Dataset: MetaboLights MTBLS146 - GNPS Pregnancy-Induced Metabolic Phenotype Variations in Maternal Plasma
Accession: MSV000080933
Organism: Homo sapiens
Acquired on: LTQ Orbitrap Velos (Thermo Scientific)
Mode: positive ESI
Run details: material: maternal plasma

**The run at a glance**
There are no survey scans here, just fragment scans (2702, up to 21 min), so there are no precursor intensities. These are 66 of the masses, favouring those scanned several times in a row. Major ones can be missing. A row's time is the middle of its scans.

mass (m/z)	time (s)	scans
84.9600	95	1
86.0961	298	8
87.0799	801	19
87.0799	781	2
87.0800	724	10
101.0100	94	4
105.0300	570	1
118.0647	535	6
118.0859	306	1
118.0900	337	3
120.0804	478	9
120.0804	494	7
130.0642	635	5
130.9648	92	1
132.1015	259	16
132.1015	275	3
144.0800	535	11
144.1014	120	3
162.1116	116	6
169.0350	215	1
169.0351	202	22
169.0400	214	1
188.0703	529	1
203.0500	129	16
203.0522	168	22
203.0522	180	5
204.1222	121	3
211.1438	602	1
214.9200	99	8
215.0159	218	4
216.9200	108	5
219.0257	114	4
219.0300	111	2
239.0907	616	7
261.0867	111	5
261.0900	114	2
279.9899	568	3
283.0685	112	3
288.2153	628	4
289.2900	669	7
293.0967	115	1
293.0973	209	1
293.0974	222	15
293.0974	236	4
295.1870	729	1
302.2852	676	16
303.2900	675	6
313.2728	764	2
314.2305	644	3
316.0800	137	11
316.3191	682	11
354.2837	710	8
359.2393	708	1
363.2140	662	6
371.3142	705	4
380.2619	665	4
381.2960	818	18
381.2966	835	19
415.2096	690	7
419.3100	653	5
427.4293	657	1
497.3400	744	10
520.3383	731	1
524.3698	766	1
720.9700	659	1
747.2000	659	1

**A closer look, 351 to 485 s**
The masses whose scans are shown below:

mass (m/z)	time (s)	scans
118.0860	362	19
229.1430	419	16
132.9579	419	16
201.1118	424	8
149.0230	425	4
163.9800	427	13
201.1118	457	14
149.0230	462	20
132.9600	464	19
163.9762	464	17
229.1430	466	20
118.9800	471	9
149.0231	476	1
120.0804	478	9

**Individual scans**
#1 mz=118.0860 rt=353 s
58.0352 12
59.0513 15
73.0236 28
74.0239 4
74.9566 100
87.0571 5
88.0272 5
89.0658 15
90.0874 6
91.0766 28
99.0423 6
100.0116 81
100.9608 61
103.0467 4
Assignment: Tentative composition C5H12NO2+. Much of the strong signal is not assigned to this ion.

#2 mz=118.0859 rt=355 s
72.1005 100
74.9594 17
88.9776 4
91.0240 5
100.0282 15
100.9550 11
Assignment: Tentative composition C5H12NO2+. Much of the strong signal is not assigned to this ion.

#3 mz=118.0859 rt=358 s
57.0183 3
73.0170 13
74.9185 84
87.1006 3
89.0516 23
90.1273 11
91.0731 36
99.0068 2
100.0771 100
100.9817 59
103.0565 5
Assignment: Tentative composition C5H12NO2+. Much of the strong signal is not assigned to this ion.

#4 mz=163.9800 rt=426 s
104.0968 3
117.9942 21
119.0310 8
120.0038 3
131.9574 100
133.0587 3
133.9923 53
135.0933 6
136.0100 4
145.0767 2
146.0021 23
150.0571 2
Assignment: Likely inorganic or metal-containing ion. This scan alone may not settle the call. Confidence 0.78.

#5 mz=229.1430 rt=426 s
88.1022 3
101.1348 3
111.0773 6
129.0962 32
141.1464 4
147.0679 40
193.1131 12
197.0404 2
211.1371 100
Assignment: Tentative composition C12H21O4+. This scan alone may not settle the call. Much of the strong signal is not assigned to this ion.

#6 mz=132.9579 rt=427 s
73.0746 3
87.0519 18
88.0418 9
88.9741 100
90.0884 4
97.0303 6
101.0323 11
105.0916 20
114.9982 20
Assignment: Likely inorganic or metal-containing ion. This scan alone may not settle the call. Confidence 0.71.

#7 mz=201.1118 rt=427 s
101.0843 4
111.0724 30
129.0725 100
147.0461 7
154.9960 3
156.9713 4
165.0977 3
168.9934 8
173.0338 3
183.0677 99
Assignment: Tentative composition C10H17O4+. This scan alone may not settle the call. Much of the strong signal is not assigned to this ion.

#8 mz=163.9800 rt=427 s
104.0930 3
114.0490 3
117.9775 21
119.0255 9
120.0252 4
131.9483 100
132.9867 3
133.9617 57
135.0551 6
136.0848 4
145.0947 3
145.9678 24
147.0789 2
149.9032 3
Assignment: Probably not a sample metabolite as such: iron adduct ion, FeC6H6NO+. This scan alone may not settle the call. Confidence 0.89.

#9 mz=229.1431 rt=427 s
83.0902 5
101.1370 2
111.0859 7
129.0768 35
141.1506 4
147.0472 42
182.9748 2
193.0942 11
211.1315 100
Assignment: Tentative composition C12H21O4+. This scan alone may not settle the call. Confidence 0.88.
Assigned peaks: m/z 211.1315 C12H19O3+

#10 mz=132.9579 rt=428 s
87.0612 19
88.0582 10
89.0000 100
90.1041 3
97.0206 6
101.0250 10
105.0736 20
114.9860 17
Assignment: Likely inorganic or metal-containing ion. This scan alone may not settle the call. Confidence 0.76.

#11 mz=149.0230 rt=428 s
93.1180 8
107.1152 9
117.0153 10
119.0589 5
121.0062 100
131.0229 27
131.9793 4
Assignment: Tentative composition C8H5O3+. This scan alone may not settle the call. Much of the strong signal is not assigned to this ion.

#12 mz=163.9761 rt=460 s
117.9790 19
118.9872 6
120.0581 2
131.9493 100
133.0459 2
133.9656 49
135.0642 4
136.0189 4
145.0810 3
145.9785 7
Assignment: Likely inorganic or metal-containing ion. Confidence 0.80.

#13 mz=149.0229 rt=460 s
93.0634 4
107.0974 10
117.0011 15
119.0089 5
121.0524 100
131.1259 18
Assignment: Tentative composition C8H5O3+. This scan alone may not settle the call. Much of the strong signal is not assigned to this ion.

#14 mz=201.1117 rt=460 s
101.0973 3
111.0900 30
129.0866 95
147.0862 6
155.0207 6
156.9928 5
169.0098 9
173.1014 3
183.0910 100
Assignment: Tentative composition C10H17O4+. This scan alone may not settle the call. Much of the strong signal is not assigned to this ion.

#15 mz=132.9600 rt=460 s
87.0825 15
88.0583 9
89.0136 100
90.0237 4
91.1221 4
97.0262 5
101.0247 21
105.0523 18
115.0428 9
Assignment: Likely inorganic or metal-containing ion. This scan alone may not settle the call. Confidence 0.78.

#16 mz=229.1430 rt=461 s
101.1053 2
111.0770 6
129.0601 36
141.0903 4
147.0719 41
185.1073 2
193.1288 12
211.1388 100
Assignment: Tentative composition C12H21O4+. This scan alone may not settle the call. Much of the strong signal is not assigned to this ion.

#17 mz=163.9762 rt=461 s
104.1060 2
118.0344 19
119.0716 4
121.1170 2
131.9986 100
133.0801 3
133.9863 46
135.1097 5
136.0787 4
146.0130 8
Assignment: Likely inorganic or metal-containing ion. This scan alone may not settle the call. Confidence 0.78.

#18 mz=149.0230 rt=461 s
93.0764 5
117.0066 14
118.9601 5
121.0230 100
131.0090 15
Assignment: Tentative composition C8H5O3+. This scan alone may not settle the call. Much of the strong signal is not assigned to this ion.

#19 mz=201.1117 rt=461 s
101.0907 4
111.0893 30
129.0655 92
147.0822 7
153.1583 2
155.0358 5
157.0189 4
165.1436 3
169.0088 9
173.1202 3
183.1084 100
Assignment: Tentative composition C10H17O4+. This scan alone may not settle the call. Much of the strong signal is not assigned to this ion.

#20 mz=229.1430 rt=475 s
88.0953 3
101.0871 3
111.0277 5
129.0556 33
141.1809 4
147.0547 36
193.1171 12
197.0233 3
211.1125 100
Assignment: Tentative composition C12H21O4+. This scan alone may not settle the call. Much of the strong signal is not assigned to this ion.

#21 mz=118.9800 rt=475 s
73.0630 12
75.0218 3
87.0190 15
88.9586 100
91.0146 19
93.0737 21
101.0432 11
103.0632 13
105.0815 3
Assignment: Likely inorganic or metal-containing ion. This scan alone may not settle the call. Confidence 0.78.

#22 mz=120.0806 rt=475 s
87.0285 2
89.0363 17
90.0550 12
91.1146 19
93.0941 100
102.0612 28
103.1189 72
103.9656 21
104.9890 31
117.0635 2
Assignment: Tentative composition C8H10N+. This scan alone may not settle the call. Much of the strong signal is not assigned to this ion.

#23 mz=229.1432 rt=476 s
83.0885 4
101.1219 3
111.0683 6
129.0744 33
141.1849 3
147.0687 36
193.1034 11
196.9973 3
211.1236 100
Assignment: The ion is C12H21O4+. This scan alone may not settle the call. Much of the strong signal is not assigned to this ion.

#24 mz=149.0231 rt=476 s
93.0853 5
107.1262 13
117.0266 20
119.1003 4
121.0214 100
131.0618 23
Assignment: Tentative composition C8H5O3+. This scan alone may not settle the call. Much of the strong signal is not assigned to this ion.

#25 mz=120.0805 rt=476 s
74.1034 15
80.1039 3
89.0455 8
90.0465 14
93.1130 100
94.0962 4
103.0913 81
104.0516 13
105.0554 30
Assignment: Tentative composition C8H10N+. This scan alone may not settle the call. Much of the strong signal is not assigned to this ion.

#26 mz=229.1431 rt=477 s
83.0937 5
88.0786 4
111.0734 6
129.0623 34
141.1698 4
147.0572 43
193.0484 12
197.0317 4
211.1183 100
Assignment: Tentative composition C12H21O4+. This scan alone may not settle the call. Much of the strong signal is not assigned to this ion.

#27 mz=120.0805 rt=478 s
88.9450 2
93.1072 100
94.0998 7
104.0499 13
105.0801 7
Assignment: The ion is C8H10N+. This scan alone may not settle the call. Much of the strong signal is not assigned to this ion.

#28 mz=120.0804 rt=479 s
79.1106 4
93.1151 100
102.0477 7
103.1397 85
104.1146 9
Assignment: Tentative composition C8H10N+. This scan alone may not settle the call. Much of the strong signal is not assigned to this ion.

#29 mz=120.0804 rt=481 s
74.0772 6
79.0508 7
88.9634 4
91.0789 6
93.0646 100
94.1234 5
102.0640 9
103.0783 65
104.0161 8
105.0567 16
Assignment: The ion is C8H10N+. This scan alone may not settle the call. Much of the strong signal is not assigned to this ion.

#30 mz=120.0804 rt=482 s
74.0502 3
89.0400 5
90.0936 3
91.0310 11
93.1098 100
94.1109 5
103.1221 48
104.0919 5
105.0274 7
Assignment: Tentative composition C8H10N+. This scan alone may not settle the call. Much of the strong signal is not assigned to this ion.

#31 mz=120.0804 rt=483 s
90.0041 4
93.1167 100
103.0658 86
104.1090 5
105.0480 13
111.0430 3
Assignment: Tentative composition C8H10N+. This scan alone may not settle the call. Much of the strong signal is not assigned to this ion.

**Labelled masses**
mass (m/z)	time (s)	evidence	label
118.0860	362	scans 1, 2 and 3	tentatively C5H12NO2+ (the spectrum may be mixed)
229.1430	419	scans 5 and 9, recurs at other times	tentatively C12H21O4+ (the spectrum may be mixed) (perhaps background, or a peak's tail)
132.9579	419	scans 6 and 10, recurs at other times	probably an inorganic or metal-containing ion (perhaps background, or a peak's tail)
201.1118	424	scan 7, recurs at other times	tentatively C10H17O4+ (the spectrum may be mixed) (perhaps background, or a peak's tail)
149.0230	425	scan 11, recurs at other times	tentatively C8H5O3+ (the spectrum may be mixed) (perhaps background, or a peak's tail)
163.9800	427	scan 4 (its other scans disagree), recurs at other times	probably an inorganic or metal-containing ion (perhaps background, or a peak's tail)
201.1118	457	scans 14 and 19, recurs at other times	tentatively C10H17O4+ (the spectrum may be mixed) (perhaps background, or a peak's tail)
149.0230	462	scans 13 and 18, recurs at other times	tentatively C8H5O3+ (the spectrum may be mixed) (perhaps background, or a peak's tail)
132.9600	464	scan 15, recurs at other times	probably an inorganic or metal-containing ion (perhaps background, or a peak's tail)
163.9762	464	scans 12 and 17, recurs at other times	probably an inorganic or metal-containing ion (perhaps background, or a peak's tail)
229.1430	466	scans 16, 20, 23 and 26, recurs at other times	tentatively C12H21O4+ (the spectrum may be mixed) (perhaps background, or a peak's tail)
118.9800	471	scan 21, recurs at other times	probably an inorganic or metal-containing ion (perhaps background, or a peak's tail)
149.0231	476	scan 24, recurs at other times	tentatively C8H5O3+ (the spectrum may be mixed) (perhaps background, or a peak's tail)
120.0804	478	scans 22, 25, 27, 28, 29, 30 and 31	tentatively C8H10N+ (the spectrum may be mixed)